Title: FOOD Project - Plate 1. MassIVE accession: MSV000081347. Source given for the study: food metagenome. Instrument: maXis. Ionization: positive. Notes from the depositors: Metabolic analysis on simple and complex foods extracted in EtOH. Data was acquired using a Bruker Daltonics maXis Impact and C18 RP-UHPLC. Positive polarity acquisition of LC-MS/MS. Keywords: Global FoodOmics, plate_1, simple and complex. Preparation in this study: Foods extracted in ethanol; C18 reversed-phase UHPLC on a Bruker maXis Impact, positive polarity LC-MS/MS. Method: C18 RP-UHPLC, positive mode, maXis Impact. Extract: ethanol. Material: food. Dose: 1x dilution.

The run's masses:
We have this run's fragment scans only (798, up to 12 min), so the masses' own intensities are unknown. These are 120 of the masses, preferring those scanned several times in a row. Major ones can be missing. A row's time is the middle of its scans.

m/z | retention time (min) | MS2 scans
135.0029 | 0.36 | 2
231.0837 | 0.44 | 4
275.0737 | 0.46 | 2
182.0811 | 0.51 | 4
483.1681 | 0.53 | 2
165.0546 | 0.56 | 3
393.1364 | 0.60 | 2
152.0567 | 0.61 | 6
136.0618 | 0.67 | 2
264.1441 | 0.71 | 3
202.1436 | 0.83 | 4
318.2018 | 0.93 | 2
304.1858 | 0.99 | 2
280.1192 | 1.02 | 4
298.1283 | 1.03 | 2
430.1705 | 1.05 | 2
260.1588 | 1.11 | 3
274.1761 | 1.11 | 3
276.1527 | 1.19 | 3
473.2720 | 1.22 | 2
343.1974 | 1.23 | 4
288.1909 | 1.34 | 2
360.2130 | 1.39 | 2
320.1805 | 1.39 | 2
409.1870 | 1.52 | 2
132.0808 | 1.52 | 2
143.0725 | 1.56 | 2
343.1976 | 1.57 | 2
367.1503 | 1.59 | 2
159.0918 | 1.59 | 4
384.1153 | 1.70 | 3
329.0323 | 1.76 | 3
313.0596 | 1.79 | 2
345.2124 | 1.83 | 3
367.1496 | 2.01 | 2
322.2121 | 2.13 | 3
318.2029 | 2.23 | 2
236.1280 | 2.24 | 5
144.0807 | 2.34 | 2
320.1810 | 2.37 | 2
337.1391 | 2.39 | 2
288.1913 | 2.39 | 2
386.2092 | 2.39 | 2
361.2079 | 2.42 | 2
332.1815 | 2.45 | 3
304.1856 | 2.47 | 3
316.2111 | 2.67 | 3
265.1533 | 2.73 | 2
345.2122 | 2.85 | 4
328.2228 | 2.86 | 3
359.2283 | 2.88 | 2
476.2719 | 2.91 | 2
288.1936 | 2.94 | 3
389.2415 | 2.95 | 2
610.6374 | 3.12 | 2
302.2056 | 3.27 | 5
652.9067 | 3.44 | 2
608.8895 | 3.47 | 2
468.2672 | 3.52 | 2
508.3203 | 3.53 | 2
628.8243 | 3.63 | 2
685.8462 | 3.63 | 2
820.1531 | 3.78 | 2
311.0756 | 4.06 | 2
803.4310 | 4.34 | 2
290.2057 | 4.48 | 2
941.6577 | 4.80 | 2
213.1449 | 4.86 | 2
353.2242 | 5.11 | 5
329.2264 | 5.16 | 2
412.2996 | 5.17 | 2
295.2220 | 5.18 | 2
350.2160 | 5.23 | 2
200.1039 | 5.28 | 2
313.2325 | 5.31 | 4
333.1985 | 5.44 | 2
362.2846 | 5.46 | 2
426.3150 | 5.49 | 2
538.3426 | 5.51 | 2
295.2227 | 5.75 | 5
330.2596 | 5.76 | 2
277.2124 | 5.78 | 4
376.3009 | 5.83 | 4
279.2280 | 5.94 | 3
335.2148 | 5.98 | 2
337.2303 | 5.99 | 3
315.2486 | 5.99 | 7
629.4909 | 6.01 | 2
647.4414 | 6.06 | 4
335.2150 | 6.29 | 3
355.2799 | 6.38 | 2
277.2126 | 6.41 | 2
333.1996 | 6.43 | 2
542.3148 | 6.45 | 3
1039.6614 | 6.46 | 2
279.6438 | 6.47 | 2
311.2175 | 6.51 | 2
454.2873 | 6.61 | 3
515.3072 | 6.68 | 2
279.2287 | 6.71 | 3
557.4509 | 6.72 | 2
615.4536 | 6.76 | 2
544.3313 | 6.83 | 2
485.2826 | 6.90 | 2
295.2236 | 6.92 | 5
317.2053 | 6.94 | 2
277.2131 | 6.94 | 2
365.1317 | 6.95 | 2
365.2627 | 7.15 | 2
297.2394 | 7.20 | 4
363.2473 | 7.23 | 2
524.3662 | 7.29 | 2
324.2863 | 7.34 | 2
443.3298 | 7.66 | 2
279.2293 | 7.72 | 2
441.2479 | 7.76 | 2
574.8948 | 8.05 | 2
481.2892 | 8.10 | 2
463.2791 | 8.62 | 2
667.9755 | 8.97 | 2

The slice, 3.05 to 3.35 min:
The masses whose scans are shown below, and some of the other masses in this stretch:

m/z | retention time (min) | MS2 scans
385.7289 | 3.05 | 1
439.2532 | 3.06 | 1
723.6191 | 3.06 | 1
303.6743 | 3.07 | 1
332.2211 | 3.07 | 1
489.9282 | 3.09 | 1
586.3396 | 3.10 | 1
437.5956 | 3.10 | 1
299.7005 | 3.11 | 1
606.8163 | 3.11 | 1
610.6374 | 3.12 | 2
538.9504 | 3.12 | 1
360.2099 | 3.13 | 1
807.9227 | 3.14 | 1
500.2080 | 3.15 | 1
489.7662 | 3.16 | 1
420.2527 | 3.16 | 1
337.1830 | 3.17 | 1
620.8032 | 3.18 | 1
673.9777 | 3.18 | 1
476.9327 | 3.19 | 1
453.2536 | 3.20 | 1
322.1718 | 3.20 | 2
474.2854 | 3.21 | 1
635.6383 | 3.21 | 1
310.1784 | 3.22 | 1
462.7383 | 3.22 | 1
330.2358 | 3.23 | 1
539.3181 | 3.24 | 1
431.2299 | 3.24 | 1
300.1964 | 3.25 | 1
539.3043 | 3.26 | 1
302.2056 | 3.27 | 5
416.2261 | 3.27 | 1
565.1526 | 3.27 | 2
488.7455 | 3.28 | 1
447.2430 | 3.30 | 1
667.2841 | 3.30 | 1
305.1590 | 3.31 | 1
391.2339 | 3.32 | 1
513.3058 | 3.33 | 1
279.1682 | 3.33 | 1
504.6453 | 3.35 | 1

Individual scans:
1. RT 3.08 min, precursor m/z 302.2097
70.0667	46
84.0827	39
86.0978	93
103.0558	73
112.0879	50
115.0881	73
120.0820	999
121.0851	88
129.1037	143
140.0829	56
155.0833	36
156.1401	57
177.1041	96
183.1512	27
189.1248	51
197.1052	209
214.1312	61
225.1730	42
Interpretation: Tentative composition C14H28N3O4+. A better scan would help confirm this. Confidence 0.57.
Assigned peaks:
  197.1052 C10H15NO3+•
  189.1248 C8H17N2O3+
  120.0820 C8H10N+

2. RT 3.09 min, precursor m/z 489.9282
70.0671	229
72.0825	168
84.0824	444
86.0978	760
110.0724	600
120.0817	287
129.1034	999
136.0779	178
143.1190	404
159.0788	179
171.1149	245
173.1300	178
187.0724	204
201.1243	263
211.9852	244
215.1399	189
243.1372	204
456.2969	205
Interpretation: Small ions: 143.1190 C7H15N2O+, 120.0817 C8H10N+. Possible markers: 120.0817 (phenylalanine immonium).

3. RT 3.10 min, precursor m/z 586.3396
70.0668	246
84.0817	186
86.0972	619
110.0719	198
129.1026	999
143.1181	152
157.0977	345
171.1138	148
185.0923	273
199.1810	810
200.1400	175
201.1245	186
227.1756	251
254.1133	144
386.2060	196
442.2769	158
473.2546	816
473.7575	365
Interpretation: Tentative composition C26H52NO13+. This spectrum alone may not be enough to confirm it. Much of the strong signal is not assigned to this ion.

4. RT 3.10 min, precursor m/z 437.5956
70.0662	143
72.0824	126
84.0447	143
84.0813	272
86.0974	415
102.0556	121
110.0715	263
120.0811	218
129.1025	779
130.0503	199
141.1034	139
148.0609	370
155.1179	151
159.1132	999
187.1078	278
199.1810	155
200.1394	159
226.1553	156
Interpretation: Small ions: 141.1034 C7H13N2O+, 130.0503 C5H8NO3+, 120.0811 C8H10N+, 102.0556 C4H8NO2+, 86.0974 C5H12N+, 84.0813 C5H10N+, 84.0447 C4H6NO+, 70.0662 C4H8N+. Possible markers: 120.0811 (phenylalanine immonium), 86.0974 (leucine or isoleucine immonium), 84.0813 (lysine or pipecolate immonium).

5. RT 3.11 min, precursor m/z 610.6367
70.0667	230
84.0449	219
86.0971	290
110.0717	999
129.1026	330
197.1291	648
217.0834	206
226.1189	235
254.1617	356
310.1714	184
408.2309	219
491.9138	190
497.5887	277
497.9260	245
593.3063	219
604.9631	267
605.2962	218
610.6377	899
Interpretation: Small ions: 86.0971 C5H12N+, 84.0449 C4H6NO+. Possible markers: 86.0971 (leucine or isoleucine immonium), 84.0449 (glutamate or glutamine fragment).

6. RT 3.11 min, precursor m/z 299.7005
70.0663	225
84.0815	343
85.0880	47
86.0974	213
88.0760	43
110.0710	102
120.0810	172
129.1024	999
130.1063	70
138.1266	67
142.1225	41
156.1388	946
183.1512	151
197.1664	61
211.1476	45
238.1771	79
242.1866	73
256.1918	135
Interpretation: Small ions: 86.0974 C5H12N+, 84.0815 C5H10N+, 70.0663 C4H8N+. Possible markers: 86.0974 (leucine or isoleucine immonium), 84.0815 (lysine or pipecolate immonium), 70.0663 (proline immonium).

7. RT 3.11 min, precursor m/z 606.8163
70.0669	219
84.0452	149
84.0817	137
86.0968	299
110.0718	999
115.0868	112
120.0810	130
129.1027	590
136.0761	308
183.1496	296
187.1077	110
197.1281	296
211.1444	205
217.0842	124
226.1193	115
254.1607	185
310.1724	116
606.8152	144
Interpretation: Small ions: 120.0810 C8H10N+, 115.0868 C5H11N2O+, 86.0968 C5H12N+, 84.0817 C5H10N+, 84.0452 C4H6NO+. Possible markers: 86.0968 (leucine or isoleucine immonium).

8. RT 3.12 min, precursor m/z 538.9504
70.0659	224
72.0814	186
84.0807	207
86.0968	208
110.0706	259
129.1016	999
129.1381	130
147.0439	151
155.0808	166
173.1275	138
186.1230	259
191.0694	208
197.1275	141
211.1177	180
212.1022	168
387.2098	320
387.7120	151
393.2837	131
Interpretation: Small ions: 129.1381 C7H17N2+, 86.0968 C5H12N+, 84.0807 C5H10N+, 72.0814 C4H10N+, 70.0659 C4H8N+. Possible markers: 86.0968 (leucine or isoleucine immonium), 84.0807 (lysine or pipecolate immonium), 70.0659 (proline immonium).

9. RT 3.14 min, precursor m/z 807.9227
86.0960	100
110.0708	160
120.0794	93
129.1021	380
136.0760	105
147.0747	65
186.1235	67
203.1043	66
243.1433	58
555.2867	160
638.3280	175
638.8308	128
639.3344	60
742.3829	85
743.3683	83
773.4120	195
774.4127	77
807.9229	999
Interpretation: Small ions: 110.0708 C5H8N3+, 86.0960 C5H12N+. Possible markers: 110.0708 (histidine immonium), 86.0960 (leucine or isoleucine immonium).

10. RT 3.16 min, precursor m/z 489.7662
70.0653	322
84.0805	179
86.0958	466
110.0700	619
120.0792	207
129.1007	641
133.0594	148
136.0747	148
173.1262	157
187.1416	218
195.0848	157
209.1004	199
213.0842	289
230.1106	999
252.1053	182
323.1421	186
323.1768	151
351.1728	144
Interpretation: Small ions: 86.0958 C5H12N+, 84.0805 C5H10N+, 70.0653 C4H8N+. Possible markers: 86.0958 (leucine or isoleucine immonium), 84.0805 (lysine or pipecolate immonium), 70.0653 (proline immonium).

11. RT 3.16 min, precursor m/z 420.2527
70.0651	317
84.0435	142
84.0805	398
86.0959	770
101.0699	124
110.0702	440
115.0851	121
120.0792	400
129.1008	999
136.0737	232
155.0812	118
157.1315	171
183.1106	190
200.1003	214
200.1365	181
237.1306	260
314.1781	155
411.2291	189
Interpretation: Small ions: 101.0699 C4H9N2O+, 86.0959 C5H12N+, 84.0805 C5H10N+, 70.0651 C4H8N+. Possible markers: 86.0959 (leucine or isoleucine immonium), 84.0805 (lysine or pipecolate immonium), 70.0651 (proline immonium).

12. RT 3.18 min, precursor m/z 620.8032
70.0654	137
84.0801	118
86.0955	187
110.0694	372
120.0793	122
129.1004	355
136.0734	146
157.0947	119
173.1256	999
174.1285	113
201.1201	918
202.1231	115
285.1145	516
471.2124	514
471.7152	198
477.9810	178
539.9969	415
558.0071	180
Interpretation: Small ions: 86.0955 C5H12N+, 84.0801 C5H10N+, 70.0654 C4H8N+. Possible markers: 86.0955 (leucine or isoleucine immonium).

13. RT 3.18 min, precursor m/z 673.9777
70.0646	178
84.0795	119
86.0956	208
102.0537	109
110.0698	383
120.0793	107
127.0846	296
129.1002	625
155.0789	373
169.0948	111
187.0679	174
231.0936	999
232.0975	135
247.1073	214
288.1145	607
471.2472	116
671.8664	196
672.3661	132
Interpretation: Small ions: 86.0956 C5H12N+, 70.0646 C4H8N+. Possible markers: 86.0956 (leucine or isoleucine immonium), 70.0646 (proline immonium).

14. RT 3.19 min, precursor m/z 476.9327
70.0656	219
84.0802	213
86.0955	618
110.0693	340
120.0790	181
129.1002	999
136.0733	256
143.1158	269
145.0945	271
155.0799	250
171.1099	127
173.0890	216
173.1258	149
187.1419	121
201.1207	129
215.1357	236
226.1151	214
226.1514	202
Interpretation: Small ions: 86.0955 C5H12N+, 84.0802 C5H10N+, 70.0656 C4H8N+. Possible markers: 86.0955 (leucine or isoleucine immonium), 84.0802 (lysine or pipecolate immonium), 70.0656 (proline immonium).

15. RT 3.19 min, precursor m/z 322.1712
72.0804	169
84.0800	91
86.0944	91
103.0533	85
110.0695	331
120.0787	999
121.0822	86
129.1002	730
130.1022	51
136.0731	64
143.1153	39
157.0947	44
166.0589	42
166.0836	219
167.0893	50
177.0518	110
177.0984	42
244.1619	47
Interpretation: Tentative composition C14H25N3NaO4+. This spectrum alone may not be enough to confirm it. Confidence 0.52.
Assigned peaks:
  177.0518 C8H10NaO3+
  166.0836 C7H13NNaO2+
  166.0589 C5H9N3NaO2+
  157.0947 C5H14N2NaO2+
  136.0731 C6H11NNaO+
  120.0787 C6H11NNa+
  110.0695 C3H9N3Na+
  103.0533 C8H7+
  84.0800 C5H10N+
  72.0804 C4H10N+

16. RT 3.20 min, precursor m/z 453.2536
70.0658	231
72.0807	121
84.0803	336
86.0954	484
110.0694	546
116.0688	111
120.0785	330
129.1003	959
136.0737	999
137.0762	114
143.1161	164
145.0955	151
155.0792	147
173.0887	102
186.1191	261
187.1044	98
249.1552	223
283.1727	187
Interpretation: Small ions: 86.0954 C5H12N+, 84.0803 C5H10N+, 72.0807 C4H10N+, 70.0658 C4H8N+. Possible markers: 86.0954 (leucine or isoleucine immonium), 84.0803 (lysine or pipecolate immonium), 70.0658 (proline immonium).

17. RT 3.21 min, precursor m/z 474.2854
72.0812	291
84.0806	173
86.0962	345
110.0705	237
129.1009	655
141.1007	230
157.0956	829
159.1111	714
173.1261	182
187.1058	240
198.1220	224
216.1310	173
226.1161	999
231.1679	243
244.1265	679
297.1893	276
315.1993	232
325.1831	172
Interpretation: Small ions: 86.0962 C5H12N+, 84.0806 C5H10N+, 72.0812 C4H10N+. Possible markers: 86.0962 (leucine or isoleucine immonium), 84.0806 (lysine or pipecolate immonium).

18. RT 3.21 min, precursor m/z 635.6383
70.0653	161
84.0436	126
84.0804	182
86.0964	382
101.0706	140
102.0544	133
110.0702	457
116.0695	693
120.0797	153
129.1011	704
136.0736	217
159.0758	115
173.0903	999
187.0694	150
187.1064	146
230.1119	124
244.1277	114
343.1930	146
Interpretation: Small ions: 116.0695 C5H10NO2+, 102.0544 C4H8NO2+, 101.0706 C4H9N2O+, 86.0964 C5H12N+, 84.0804 C5H10N+, 70.0653 C4H8N+. Possible markers: 86.0964 (leucine or isoleucine immonium), 84.0804 (lysine or pipecolate immonium), 70.0653 (proline immonium).

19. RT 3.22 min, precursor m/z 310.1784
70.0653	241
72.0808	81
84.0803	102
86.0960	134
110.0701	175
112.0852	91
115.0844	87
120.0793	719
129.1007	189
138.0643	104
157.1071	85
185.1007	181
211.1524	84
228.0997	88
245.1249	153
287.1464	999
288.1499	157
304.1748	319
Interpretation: Tentative composition C15H24N3O4+. This spectrum alone may not be enough to confirm it. Much of the strong signal is not assigned to this ion.

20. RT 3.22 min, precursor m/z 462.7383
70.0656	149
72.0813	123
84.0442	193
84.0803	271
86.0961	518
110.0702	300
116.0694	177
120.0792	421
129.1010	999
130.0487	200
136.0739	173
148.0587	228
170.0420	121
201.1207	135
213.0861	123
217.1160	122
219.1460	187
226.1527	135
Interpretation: Small ions: 116.0694 C5H10NO2+, 86.0961 C5H12N+, 84.0803 C5H10N+, 84.0442 C4H6NO+, 72.0813 C4H10N+, 70.0656 C4H8N+. Possible markers: 86.0961 (leucine or isoleucine immonium), 84.0803 (lysine or pipecolate immonium), 84.0442 (glutamate or glutamine fragment).

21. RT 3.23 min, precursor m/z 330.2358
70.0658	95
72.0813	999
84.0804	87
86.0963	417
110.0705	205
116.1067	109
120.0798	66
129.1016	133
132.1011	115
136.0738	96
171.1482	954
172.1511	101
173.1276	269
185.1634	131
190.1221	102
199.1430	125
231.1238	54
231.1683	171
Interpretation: Ion C16H32N3O4+, likely [M+H]+ of C16H31N3O4; structure open. Confidence 0.97.
Assigned peaks:
  199.1430 C10H19N2O2+
  185.1634 C10H21N2O+
  173.1276 C8H17N2O2+
  171.1482 C9H19N2O+
  132.1011 C6H14NO2+
  120.0798 C8H10N+
  116.1067 C6H14NO+
  110.0705 C5H8N3+
  86.0963 C5H12N+
  84.0804 C5H10N+
  72.0813 C4H10N+
  70.0658 C4H8N+

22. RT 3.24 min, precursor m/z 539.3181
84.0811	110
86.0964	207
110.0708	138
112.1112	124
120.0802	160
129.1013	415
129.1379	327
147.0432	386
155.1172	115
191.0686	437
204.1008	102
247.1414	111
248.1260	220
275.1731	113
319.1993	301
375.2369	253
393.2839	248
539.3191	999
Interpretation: Ion C30H43N4O5+, likely [M+H]+ of C30H42N4O5; structure open. Confidence 0.78.
Assigned peaks:
  539.3191 C30H43N4O5+ precursor
  393.2839 C21H37N4O3+
  375.2369 C20H31N4O3+
  191.0686 C9H9N3O2+•
  155.1172 C8H15N2O+
  147.0432 C9H7O2+
  129.1379 C7H17N2+
  120.0802 C8H10N+
  112.1112 C7H14N+
  110.0708 C5H8N3+
  86.0964 C5H12N+
  84.0811 C5H10N+
Possible structures for C30H42N4O5 [M+H]+ (probability):
  COc1ccc(C=CC(=O)N2CCCCNCCCNC(c3ccc(O)cc3)CC(=O)NCCC2)cc1OC (in silico) (11%)
  something else (89%)

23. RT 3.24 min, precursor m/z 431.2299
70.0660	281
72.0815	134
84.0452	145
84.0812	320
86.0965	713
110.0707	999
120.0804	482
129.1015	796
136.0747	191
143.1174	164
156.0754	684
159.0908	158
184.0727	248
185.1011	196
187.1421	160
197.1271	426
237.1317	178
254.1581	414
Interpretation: Small ions: 120.0804 C8H10N+, 86.0965 C5H12N+, 84.0812 C5H10N+, 84.0452 C4H6NO+, 72.0815 C4H10N+, 70.0660 C4H8N+. Possible markers: 120.0804 (phenylalanine immonium), 84.0812 (lysine or pipecolate immonium), 70.0660 (proline immonium).

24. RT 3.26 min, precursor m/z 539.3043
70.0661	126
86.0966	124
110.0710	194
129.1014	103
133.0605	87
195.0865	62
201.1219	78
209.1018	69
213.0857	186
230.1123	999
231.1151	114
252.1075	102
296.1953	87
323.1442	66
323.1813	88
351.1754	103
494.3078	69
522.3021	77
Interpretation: Small ions: 86.0966 C5H12N+, 70.0661 C4H8N+.

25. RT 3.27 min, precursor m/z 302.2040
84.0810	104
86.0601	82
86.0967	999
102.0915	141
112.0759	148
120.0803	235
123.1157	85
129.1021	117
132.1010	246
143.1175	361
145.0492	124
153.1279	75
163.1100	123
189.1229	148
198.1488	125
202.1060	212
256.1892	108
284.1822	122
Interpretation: Ion C14H28N3O4+, likely [M+H]+ of C14H27N3O4; structure open. Confidence 0.92.
Assigned peaks:
  202.1060 C9H16NO4+
  198.1488 C11H20NO2+
  189.1229 C8H17N2O3+
  163.1100 C9H13N3+•
  153.1279 C10H17O+
  145.0492 C6H9O4+
  143.1175 C7H15N2O+
  132.1010 C6H14NO2+
  123.1157 C9H15+
  120.0803 C8H10N+
  112.0759 C6H10NO+
  102.0915 C5H12NO+
  86.0967 C5H12N+
  86.0601 C4H8NO+
  84.0810 C5H10N+

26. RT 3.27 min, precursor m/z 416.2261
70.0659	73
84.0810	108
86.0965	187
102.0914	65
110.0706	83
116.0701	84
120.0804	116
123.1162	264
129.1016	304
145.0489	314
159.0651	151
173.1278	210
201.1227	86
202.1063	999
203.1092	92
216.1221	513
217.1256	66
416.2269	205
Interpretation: Small ions: 120.0804 C8H10N+, 116.0701 C5H10NO2+, 86.0965 C5H12N+, 84.0810 C5H10N+, 70.0659 C4H8N+. Possible markers: 86.0965 (leucine or isoleucine immonium).

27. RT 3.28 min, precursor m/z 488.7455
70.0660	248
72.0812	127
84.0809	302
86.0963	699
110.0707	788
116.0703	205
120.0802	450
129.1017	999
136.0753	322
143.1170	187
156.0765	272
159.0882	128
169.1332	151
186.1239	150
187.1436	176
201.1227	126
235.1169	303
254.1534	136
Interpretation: Small ions: 116.0703 C5H10NO2+, 110.0707 C5H8N3+, 86.0963 C5H12N+, 84.0809 C5H10N+, 72.0812 C4H10N+, 70.0660 C4H8N+. Possible markers: 110.0707 (histidine immonium), 86.0963 (leucine or isoleucine immonium), 84.0809 (lysine or pipecolate immonium).

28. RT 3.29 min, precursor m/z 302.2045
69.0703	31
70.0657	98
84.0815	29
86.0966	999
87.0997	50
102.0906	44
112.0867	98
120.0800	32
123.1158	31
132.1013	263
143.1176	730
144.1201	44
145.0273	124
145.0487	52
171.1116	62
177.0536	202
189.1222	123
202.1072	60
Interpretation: Ion C14H28N3O4+, likely [M+H]+ of C14H27N3O4; structure open. Confidence 0.97.
Assigned peaks:
  202.1072 C9H16NO4+
  189.1222 C8H17N2O3+
  171.1116 C8H15N2O2+
  145.0487 C6H9O4+
  143.1176 C7H15N2O+
  132.1013 C6H14NO2+
  112.0867 C5H10N3+
  102.0906 C5H12NO+
  86.0966 C5H12N+
  70.0657 C4H8N+

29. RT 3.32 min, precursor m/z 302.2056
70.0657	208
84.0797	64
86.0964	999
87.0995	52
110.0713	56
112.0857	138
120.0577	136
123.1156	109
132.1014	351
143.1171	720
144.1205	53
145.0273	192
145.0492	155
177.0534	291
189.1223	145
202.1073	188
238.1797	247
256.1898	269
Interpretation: Ion C14H28N3O4+, likely [M+H]+ of C14H27N3O4; structure open. Confidence 0.93.
Assigned peaks:
  202.1073 C9H16NO4+
  189.1223 C8H17N2O3+
  145.0492 C6H9O4+
  143.1171 C7H15N2O+
  132.1014 C6H14NO2+
  120.0577 C8H8O+•
  112.0857 C5H10N3+
  110.0713 C5H8N3+
  86.0964 C5H12N+
  84.0797 C5H10N+
  70.0657 C4H8N+

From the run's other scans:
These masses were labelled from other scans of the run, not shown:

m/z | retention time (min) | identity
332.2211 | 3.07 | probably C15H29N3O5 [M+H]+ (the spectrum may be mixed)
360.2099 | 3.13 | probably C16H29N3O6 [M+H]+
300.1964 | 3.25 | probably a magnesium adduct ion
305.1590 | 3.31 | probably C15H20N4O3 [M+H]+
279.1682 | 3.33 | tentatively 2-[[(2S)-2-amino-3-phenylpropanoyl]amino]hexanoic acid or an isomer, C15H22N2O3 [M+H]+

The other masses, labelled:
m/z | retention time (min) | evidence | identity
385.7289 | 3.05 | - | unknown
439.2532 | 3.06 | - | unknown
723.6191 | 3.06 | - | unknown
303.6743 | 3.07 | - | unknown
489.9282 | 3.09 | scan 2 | unknown
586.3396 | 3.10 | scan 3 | tentatively C26H52NO13+ (the spectrum may be mixed)
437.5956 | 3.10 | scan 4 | unknown
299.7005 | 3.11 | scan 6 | unknown
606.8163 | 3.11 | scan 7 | unknown
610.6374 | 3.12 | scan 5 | unknown
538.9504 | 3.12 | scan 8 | unknown
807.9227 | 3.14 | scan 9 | unknown
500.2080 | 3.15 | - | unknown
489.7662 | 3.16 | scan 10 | unknown
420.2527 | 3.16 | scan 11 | unknown
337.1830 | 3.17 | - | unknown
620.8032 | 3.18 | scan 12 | unknown
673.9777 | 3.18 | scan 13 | unknown
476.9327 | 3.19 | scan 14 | unknown
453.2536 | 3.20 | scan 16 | unknown
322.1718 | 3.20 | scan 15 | tentatively C14H25N3NaO4+
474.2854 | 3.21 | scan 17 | unknown
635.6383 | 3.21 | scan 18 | unknown
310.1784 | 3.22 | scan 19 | tentatively C15H24N3O4+ (the spectrum may be mixed)
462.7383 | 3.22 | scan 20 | unknown
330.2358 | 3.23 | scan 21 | probably C16H31N3O4 [M+H]+
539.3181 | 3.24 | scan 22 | probably C30H42N4O5 [M+H]+
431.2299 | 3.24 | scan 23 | unknown
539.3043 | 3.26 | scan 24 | unknown
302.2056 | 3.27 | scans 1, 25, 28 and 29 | probably C14H27N3O4 [M+H]+
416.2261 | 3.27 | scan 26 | unknown
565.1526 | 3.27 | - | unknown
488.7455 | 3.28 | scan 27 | unknown
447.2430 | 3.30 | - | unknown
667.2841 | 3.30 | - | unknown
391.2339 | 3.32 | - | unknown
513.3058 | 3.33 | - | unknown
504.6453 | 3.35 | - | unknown